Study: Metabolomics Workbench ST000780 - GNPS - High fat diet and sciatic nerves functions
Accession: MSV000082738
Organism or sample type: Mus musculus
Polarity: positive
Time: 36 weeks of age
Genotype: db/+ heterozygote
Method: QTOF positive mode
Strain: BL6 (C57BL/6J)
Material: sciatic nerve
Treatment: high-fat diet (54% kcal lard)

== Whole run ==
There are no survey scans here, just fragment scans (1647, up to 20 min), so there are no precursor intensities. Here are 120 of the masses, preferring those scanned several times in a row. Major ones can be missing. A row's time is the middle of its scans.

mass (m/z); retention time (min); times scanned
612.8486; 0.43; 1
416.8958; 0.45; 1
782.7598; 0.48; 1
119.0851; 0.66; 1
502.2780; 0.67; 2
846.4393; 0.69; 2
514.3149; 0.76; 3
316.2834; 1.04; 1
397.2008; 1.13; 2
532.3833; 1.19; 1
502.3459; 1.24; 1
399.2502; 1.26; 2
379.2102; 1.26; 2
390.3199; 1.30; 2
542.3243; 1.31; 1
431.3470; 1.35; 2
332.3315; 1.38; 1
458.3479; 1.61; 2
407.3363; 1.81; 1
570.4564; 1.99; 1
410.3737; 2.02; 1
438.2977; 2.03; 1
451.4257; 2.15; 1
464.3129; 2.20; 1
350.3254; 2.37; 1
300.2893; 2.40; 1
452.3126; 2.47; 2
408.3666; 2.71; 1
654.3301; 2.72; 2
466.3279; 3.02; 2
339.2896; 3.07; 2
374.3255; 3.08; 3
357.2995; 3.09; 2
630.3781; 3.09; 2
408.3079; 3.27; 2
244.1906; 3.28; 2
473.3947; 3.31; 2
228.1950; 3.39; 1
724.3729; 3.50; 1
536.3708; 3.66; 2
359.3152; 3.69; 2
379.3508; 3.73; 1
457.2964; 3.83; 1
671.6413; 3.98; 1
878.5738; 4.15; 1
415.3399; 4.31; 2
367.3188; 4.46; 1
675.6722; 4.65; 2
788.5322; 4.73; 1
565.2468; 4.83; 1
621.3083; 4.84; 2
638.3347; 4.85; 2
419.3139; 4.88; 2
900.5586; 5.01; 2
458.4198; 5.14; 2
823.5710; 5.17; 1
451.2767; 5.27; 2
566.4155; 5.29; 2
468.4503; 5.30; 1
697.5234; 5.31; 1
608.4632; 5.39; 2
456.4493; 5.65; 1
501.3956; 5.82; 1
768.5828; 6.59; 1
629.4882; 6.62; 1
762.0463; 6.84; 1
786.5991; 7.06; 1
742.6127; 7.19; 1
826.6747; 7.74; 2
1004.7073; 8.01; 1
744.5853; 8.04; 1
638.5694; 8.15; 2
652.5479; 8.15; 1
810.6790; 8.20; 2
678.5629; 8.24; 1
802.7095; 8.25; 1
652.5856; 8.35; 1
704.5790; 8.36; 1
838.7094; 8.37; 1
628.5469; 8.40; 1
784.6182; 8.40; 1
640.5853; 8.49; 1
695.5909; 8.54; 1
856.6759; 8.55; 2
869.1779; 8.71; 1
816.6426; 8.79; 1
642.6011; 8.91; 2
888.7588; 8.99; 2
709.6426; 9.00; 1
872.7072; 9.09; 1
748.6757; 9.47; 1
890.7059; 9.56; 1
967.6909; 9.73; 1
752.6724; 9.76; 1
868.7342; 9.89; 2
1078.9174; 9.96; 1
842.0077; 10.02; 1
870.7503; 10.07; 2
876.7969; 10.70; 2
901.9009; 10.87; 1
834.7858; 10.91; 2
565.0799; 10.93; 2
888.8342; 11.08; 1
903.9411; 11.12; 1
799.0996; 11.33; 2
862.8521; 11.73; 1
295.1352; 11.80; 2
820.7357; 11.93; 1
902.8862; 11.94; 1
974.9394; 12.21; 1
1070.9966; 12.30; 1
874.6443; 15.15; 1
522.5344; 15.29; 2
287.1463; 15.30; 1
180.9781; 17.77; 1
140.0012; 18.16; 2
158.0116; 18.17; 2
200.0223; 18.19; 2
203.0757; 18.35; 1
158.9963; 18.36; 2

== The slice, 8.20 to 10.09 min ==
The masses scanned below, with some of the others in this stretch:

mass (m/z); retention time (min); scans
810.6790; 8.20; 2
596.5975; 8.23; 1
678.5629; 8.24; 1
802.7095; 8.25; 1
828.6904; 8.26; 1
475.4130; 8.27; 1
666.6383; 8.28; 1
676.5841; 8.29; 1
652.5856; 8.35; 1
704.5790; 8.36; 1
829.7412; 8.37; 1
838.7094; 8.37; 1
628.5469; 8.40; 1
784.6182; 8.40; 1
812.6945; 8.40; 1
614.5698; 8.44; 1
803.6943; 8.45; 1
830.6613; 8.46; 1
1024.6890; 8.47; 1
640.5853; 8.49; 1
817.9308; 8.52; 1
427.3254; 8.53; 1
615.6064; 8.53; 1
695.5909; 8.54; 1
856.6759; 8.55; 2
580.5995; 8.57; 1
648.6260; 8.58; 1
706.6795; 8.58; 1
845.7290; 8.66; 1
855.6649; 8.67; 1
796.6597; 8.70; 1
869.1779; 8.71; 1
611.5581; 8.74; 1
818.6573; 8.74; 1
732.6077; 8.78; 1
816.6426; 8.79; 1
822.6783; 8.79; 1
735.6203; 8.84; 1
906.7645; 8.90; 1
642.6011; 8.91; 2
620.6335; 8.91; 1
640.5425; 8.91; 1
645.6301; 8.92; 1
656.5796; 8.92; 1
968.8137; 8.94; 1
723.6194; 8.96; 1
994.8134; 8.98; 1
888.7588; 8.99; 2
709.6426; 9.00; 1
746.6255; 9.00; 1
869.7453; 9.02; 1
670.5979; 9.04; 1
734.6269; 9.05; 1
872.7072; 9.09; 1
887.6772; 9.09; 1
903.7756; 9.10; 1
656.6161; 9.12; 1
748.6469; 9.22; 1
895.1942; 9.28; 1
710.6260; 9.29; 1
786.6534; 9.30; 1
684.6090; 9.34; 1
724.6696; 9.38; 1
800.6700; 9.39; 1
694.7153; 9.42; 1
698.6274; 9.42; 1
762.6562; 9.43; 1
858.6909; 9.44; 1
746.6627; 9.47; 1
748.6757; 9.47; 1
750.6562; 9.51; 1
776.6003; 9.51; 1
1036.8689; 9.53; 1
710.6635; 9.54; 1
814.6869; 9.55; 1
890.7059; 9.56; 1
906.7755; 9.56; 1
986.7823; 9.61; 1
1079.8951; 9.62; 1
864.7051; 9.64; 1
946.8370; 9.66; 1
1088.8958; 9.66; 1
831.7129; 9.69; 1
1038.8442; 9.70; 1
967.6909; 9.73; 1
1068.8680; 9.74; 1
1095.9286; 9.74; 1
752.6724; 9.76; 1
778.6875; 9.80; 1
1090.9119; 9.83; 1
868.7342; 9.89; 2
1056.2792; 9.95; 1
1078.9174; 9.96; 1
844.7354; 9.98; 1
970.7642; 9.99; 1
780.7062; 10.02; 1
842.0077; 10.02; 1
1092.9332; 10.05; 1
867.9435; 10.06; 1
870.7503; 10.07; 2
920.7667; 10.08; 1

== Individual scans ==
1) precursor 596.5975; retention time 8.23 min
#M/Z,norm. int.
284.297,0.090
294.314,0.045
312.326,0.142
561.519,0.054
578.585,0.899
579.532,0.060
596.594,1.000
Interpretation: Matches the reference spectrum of Cer 38:0;O2: C38H77NO3, ion [M+H]+. Only the total of carbons and double bonds is known.
Peaks: 596.594 precursor; 578.585 C38H76NO2+ (H2O lost); 312.326 C20H42NO+; 284.297 C18H38NO+

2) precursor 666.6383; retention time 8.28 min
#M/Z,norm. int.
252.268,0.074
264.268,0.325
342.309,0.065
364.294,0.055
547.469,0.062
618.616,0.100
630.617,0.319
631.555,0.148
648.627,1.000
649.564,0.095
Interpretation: The ion is C42H84NO4+.
Peaks: 648.627 C42H82NO3+ (H2O lost); 630.617 C42H80NO2+ (2 H2O lost); 618.616 C41H80NO2+ (CH4O2 lost); 264.268 C18H34N+; 252.268 C17H34N+

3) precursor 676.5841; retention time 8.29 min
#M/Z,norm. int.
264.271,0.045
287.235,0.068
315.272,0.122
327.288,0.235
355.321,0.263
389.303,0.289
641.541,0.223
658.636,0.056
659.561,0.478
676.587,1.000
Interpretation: Tentative composition C42H78NO5+.
Peaks: 676.587 precursor; 659.561 C42H75O5+ (NH3 lost); 355.321 C22H43O3+; 327.288 C20H39O3+; 264.271 C18H34N+

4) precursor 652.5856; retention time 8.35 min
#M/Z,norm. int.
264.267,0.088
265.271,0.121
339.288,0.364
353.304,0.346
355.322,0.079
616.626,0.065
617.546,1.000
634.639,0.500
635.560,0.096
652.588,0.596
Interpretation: DG 18:1_19:1, C40H74O5, [M+NH4]+; diacylglycerol by its class-specific fragments.
Peaks: 652.588 precursor; 635.560 C40H75O5+ (NH3 lost); 355.322 C22H43O3+; 353.304 C22H41O3+; 339.288 C21H39O3+; 264.267 C18H34N+

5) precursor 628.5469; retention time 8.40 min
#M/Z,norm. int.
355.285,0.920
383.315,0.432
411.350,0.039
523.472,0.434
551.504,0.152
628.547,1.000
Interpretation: Lipid: TG 34:0 (C37H70O6, [M+NH4]+). Only the total of carbons and double bonds is known.
Peaks: 628.547 precursor; 551.504 C35H67O4+ (C2H7NO2 lost); 523.472 C33H63O4+; 411.350 C25H47O4+; 383.315 C23H43O4+; 355.285 C21H39O4+

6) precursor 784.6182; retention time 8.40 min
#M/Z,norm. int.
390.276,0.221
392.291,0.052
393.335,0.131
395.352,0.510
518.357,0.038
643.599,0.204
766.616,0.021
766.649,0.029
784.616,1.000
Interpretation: [M+H]+ of C45H86NO7P. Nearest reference: PE O-40:3; the fit is partial.
Peaks: 784.616 precursor; 766.616 C45H85NO6P+ (H2O lost); 395.352 C25H47O3+; 393.335 C25H45O3+; 392.291 C20H43NO4P+; 390.276 C20H41NO4P+

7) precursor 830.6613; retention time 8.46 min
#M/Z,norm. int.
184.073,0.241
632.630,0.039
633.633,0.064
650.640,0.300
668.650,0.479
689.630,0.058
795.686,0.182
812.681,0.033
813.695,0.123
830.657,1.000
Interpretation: Fragments are those of a phosphatidylcholine. Mass fits PC 39:1, C47H92NO8P, as [M+H]+. Only the total of carbons and double bonds is known.
Peaks: 830.657 precursor; 633.633 C46H81+; 184.073 C5H15NO4P+

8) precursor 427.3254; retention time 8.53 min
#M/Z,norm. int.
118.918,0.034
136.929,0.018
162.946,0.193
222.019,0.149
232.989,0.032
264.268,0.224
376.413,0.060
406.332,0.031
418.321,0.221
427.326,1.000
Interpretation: No confident formula. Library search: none.

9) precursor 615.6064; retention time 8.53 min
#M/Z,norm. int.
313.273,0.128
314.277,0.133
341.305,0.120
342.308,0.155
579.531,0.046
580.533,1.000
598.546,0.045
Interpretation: The ion is C42H79O2+. Another ion of the same compound would help confirm this. Some main peaks are unassigned, so the spectrum may be mixed.

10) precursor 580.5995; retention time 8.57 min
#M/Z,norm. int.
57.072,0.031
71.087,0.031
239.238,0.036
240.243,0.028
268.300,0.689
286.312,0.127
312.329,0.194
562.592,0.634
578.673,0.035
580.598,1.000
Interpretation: Likely formula C38H77NO2 ([M+H]+, ion C38H78NO2+).
Peaks: 580.598 precursor; 562.592 C38H76NO+ (H2O lost); 312.329 C20H42NO+; 286.312 C18H40NO+; 268.300 C18H38N+; 239.238 C16H31O+
Possible structures for C38H77NO2 [M+H]+ (probability): N-[(2S,3R)-3-hydroxyoctadecan-2-yl]icosanamide, CCCCCCCCCCCCCCCCCCCC(=O)NC(C)C(O)CCCCCCCCCCCCCCC, p=0.29; N-(1-hydroxyoctadecan-2-yl)icosanamide, CCCCCCCCCCCCCCCCCCCC(=O)NC(CO)CCCCCCCCCCCCCCCC, p=0.10; other, p=0.61

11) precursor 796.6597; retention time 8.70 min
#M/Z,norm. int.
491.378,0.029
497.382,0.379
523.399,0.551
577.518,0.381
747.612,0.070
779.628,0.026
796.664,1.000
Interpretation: Likely formula C47H86O8 ([M+NH4]+, ion C47H90NO8+).
Peaks: 796.664 precursor; 747.612 C46H83O7+; 577.518 C37H69O4+; 523.399 C31H55O6+; 497.382 C29H53O6+
Possible structures for C47H86O8 [M+NH4]+ (probability): CCCCCCCCC=CCCCCCCCC(=O)OCC(COC(=O)CCCCCCCCCCCCCCC)OC(=O)CCCCCCCC(=O)OC (in silico), p=0.10; CCCCCCCCC=CCCCCCCCC(=O)OC(COC(=O)CCCCCCCCCCCCCCC)COC(=O)CCCCCCCC(=O)OC (in silico), p=0.08; other, p=0.82

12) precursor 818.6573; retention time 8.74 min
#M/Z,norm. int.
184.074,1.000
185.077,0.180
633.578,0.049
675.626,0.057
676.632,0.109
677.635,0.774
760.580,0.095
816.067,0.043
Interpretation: Formula only (level 4): ion C46H93NO8P+; adduct uncertain.
Peaks: 184.074 C5H15NO4P+

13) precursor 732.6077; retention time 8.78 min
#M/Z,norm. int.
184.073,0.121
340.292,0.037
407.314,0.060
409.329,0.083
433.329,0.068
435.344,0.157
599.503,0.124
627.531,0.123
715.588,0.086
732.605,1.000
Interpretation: Lipid: TG 42:4 (C45H78O6, [M+NH4]+). Sum composition; the individual chains are not resolved.
Peaks: 715.588 C45H79O6+ (NH3 lost); 599.503 C39H67O4+; 433.329 C27H45O4+; 409.329 C25H45O4+; 407.314 C25H43O4+

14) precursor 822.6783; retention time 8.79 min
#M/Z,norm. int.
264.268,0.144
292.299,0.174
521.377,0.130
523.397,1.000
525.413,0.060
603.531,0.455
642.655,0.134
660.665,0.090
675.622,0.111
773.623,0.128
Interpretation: Likely formula C49H88O8 ([M+NH4]+, ion C49H92NO8+).
Peaks: 675.622 C43H81NO4+•; 660.665 C44H86NO2+; 642.655 C44H84NO+; 525.413 C31H57O6+; 523.397 C31H55O6+; 292.299 C20H38N+; 264.268 C18H34N+
Possible structures for C49H88O8 [M+NH4]+ (probability): CCCCCCCCC=CCCCCCCCC(=O)OCC(COC(=O)CCCCCCCC=CCCCCCCCC)OC(=O)CCCCCCCC(=O)OC (in silico), p=0.07; CCCCCCCCC=CCCCCCCCC(=O)OCC(COC(=O)CCCCCCCC(=O)OC)OC(=O)CCCCCCCC=CCCCCCCCC (in silico), p=0.06; other, p=0.87

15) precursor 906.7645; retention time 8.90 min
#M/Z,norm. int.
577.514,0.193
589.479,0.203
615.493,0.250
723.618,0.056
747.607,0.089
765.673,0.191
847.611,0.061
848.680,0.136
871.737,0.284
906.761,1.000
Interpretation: Mass differences fit H2O + NH3 to 871.737. No confident formula. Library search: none.

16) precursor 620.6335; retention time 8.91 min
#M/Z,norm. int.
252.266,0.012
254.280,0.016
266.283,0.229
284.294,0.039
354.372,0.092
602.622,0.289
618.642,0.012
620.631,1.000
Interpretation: The ion is C41H82NO2+.
Peaks: 620.631 precursor; 602.622 C41H80NO+ (H2O lost); 354.372 C23H48NO+; 284.294 C18H38NO+; 266.283 C18H36N+

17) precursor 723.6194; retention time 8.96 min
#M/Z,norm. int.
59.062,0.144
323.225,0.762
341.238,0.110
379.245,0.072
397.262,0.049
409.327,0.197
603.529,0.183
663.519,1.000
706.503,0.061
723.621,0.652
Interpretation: Tentative composition C43H83N2O6+. Another ion of the same compound would help confirm this.

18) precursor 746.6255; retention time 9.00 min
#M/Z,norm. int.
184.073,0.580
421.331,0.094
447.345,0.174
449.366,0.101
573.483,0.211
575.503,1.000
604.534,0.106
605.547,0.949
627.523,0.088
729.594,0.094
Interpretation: triacylglycerol; TG 43:4; C46H80O6; [M+NH4]+.
Peaks: 604.534 C38H70NO4+; 575.503 C37H67O4+; 449.366 C28H49O4+; 447.345 C28H47O4+; 421.331 C26H45O4+

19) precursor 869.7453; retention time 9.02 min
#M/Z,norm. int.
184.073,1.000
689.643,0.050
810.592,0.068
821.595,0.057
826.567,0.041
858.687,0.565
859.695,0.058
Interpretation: Level 3: SM 46:2;O2 | C51H101N2O6P | [M+H]+.
Peaks: 184.073 C5H15NO4P+

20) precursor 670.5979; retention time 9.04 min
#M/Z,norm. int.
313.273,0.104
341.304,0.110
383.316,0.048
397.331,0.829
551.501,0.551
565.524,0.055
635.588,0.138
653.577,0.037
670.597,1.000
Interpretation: Likely formula C40H76O6 ([M+NH4]+, ion C40H80NO6+).
Peaks: 670.597 precursor; 653.577 C40H77O6+ (NH3 lost); 551.501 C35H67O4+; 397.331 C24H45O4+; 383.316 C23H43O4+; 341.304 C21H41O3+; 313.273 C19H37O3+

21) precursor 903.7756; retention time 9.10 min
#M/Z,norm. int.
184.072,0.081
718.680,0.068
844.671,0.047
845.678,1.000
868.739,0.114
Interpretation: Tentative composition C55H103N2O7+. Another ion of the same compound would help confirm this. Some main peaks are unassigned, so the spectrum may be mixed.

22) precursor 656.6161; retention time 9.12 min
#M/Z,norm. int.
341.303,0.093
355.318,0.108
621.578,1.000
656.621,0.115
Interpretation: Tentative composition C40H82NO5+.
Peaks: 656.621 precursor; 621.578 C40H77O4+ (H2O + NH3 lost); 341.303 C21H41O3+

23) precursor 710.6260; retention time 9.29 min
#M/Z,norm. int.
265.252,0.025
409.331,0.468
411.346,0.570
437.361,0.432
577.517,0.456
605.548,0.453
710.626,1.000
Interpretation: triacylglycerol; TG 40:1; C43H80O6; [M+NH4]+.
Peaks: 710.626 precursor; 605.548 C39H73O4+; 577.517 C37H69O4+; 437.361 C27H49O4+; 411.346 C25H47O4+; 409.331 C25H45O4+; 265.252 C18H33O+

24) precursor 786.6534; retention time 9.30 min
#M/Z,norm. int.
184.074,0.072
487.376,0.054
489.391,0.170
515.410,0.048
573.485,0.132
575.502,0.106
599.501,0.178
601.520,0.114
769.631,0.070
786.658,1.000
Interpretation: Lipid: TG 46:5 (C49H84O6, [M+NH4]+). Sum composition; the individual chains are not resolved.
Peaks: 786.658 precursor; 769.631 C49H85O6+ (NH3 lost); 601.520 C39H69O4+; 599.501 C39H67O4+; 575.502 C37H67O4+; 573.485 C37H65O4+; 515.410 C33H55O4+; 489.391 C31H53O4+

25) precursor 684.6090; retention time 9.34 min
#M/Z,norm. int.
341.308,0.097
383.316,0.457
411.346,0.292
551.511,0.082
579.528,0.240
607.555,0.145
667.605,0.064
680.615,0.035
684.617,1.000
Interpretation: Tentative composition C41H82NO6+. This scan alone may not settle the call.
Peaks: 684.617 precursor; 411.346 C25H47O4+; 383.316 C23H43O4+

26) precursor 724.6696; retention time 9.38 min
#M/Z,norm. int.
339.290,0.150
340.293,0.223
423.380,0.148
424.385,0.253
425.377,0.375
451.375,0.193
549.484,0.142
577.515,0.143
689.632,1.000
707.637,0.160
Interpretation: Tentative composition C45H88NO5+. The selected precursor is its M+2 isotope peak.

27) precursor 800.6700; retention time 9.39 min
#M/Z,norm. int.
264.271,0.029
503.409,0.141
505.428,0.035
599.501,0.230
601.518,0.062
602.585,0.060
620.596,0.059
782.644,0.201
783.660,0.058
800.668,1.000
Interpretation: Level 4: C50H90NO6+.
Peaks: 782.644 C50H86O6+•; 620.596 C40H78NO3+; 602.585 C40H76NO2+; 601.518 C39H69O4+; 599.501 C39H67O4+; 505.428 C32H57O4+; 503.409 C32H55O4+; 264.271 C18H34N+

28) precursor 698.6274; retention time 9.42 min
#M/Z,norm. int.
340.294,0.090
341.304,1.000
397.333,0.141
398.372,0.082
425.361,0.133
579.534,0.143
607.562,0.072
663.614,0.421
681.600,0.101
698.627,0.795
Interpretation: The ion is C42H84NO6+.
Peaks: 698.627 precursor; 681.600 C42H81O6+ (NH3 lost); 579.534 C37H71O4+; 425.361 C26H49O4+; 397.333 C24H45O4+; 341.304 C21H41O3+

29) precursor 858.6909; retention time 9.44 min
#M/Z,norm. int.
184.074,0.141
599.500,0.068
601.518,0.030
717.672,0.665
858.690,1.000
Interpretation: The ion is C49H97NO8P+.
Peaks: 858.690 precursor; 184.074 C5H15NO4P+

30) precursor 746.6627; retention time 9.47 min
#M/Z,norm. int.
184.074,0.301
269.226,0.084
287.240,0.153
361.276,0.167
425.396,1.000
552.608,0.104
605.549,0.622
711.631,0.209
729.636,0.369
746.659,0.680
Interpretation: diacylglycerol; DG 20:4_24:0; C47H84O5; [M+NH4]+. Double-bond positions are not determined.
Peaks: 746.659 precursor; 729.636 C47H85O5+ (NH3 lost); 711.631 C47H83O4+ (H2O + NH3 lost); 605.549 C39H73O4+; 552.608 C37H78NO+; 361.276 C23H37O3+; 269.226 C20H29+

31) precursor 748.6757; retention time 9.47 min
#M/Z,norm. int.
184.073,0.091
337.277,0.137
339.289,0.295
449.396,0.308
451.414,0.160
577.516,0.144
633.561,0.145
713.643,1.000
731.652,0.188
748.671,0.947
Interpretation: Fragments are those of a diacylglycerol. Mass fits DG 44:3, C47H86O5, as [M+NH4]+.
Peaks: 731.652 C47H87O5+ (NH3 lost); 713.643 C47H85O4+ (H2O + NH3 lost); 451.414 C29H55O3+; 339.289 C21H39O3+; 337.277 C24H35N+•

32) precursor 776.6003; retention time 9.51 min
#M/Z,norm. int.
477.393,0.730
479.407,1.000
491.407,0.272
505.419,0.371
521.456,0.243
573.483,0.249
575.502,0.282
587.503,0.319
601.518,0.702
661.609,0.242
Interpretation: Tentative composition C46H82NO8+.
Peaks: 601.518 C39H69O4+; 587.503 C38H67O4+; 575.502 C37H67O4+; 521.456 C33H61O4+; 479.407 C30H55O4+; 477.393 C30H53O4+

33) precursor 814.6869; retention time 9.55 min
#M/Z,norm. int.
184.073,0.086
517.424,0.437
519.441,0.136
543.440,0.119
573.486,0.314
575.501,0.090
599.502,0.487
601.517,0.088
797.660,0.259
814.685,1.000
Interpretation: Formula only (level 4): ion C51H92NO6+; adduct uncertain.
Peaks: 814.685 precursor; 601.517 C39H69O4+; 599.502 C39H67O4+; 575.501 C37H67O4+; 573.486 C37H65O4+; 543.440 C35H59O4+; 519.441 C33H59O4+; 517.424 C33H57O4+

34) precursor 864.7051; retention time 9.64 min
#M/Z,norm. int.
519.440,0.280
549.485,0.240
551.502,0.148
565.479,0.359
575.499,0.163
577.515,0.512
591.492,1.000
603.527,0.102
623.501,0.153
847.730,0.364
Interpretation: The ion is C55H94NO6+. This scan alone may not settle the call.

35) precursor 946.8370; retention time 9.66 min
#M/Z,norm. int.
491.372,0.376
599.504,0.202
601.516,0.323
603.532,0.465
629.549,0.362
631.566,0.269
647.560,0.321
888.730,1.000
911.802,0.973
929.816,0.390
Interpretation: The ion is C59H112NO7+.
Peaks: 929.816 C59H109O7+ (NH3 lost); 911.802 C59H107O6+ (H2O + NH3 lost); 647.560 C41H75O5+; 631.566 C41H75O4+; 629.549 C41H73O4+; 603.532 C39H71O4+; 601.516 C39H69O4+; 491.372 C30H51O5+

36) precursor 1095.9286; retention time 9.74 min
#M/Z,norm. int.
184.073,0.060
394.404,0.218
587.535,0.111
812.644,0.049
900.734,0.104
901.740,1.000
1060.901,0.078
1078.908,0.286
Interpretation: Tentative composition C65H126N2O8P+.

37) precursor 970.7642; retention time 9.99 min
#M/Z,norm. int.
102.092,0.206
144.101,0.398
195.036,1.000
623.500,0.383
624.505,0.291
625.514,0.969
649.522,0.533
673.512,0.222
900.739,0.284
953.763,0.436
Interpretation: Fragments with one fitting formula: 102.092 C5H12NO+. No confident formula. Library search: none.

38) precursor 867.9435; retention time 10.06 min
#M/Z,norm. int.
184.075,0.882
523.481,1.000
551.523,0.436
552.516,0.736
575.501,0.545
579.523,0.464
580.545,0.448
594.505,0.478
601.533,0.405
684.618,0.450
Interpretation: No confident formula. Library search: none.

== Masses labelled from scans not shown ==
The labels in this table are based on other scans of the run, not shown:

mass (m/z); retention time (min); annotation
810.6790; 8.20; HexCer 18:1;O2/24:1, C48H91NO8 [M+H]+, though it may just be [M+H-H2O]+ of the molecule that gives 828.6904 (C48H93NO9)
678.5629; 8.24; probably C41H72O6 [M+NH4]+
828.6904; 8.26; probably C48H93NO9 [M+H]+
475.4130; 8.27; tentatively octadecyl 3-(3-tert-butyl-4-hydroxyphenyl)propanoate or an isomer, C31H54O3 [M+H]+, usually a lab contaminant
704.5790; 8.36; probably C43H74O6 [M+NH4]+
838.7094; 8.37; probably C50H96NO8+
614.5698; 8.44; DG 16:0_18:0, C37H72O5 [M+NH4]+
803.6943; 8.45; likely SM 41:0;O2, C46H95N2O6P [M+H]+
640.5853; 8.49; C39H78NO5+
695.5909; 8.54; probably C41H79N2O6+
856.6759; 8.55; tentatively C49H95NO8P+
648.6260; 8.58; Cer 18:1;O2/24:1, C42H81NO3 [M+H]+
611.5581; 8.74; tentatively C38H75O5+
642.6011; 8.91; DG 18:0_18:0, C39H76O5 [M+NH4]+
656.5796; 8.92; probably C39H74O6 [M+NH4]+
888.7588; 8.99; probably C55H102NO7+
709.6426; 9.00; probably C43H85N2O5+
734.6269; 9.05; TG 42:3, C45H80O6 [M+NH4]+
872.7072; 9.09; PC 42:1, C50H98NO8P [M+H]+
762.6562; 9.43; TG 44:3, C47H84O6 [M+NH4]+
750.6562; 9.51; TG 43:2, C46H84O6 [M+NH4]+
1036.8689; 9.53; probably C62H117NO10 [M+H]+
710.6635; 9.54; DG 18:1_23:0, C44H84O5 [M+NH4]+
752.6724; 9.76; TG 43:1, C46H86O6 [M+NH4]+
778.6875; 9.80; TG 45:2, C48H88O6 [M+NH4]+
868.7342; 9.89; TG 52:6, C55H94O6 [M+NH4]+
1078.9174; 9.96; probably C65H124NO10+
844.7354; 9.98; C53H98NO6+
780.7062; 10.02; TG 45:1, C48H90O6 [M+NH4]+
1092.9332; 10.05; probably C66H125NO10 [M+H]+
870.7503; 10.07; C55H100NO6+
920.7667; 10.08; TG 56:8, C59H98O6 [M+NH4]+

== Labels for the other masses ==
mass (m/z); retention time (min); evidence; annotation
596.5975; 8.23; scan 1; putatively Cer 38:0;O2, C38H77NO3 [M+H]+
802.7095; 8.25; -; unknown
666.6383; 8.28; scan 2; C42H84NO4+
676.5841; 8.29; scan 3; tentatively C42H78NO5+
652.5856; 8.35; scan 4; DG 18:1_19:1, C40H74O5 [M+NH4]+
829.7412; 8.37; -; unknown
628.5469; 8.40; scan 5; TG 34:0, C37H70O6 [M+NH4]+
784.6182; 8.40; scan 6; tentatively PE O-40:3 or an isomer, C45H86NO7P [M+H]+
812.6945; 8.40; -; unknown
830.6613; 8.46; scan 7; PC 39:1, C47H92NO8P [M+H]+
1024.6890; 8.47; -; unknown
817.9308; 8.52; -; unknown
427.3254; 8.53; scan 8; unknown
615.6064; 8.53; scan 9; probably C42H79O2+ (the spectrum may be mixed)
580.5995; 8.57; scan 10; probably C38H77NO2 [M+H]+
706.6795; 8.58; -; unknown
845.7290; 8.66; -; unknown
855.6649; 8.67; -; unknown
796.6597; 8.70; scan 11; probably C47H86O8 [M+NH4]+
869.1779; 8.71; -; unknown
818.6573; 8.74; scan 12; C46H93NO8P+
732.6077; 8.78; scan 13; TG 42:4, C45H78O6 [M+NH4]+
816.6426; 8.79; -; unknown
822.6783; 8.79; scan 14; probably C49H88O8 [M+NH4]+
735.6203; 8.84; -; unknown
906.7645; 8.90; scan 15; unknown
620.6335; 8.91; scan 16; C41H82NO2+
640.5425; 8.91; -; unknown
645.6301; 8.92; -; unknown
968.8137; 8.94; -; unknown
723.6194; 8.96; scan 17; tentatively C43H83N2O6+
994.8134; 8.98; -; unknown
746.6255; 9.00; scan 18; TG 43:4, C46H80O6 [M+NH4]+
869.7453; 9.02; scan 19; SM 46:2;O2, C51H101N2O6P [M+H]+
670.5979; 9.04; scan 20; probably C40H76O6 [M+NH4]+
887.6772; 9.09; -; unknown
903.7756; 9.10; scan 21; tentatively C55H103N2O7+ (the spectrum may be mixed)
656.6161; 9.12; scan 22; tentatively C40H82NO5+
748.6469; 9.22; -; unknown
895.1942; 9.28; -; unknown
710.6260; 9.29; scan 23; TG 40:1, C43H80O6 [M+NH4]+
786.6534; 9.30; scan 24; TG 46:5, C49H84O6 [M+NH4]+
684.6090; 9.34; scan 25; tentatively C41H82NO6+
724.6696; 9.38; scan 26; perhaps an isotope peak of C45H88NO5+
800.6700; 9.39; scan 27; C50H90NO6+
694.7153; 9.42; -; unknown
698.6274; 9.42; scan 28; C42H84NO6+
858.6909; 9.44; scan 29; C49H97NO8P+
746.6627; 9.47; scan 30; DG 20:4_24:0, C47H84O5 [M+NH4]+
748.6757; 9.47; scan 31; DG 44:3, C47H86O5 [M+NH4]+
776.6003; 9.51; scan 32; tentatively C46H82NO8+
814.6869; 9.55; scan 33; C51H92NO6+
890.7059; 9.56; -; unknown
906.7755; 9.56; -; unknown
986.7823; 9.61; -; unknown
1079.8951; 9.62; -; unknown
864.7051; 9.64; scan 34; probably C55H94NO6+
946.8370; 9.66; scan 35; C59H112NO7+
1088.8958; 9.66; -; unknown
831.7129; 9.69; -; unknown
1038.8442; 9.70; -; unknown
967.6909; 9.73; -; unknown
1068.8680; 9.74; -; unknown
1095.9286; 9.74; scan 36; perhaps an isotope peak of C65H126N2O8P+
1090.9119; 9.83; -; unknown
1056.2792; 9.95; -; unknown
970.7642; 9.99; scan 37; unknown
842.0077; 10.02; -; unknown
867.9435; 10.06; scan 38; unknown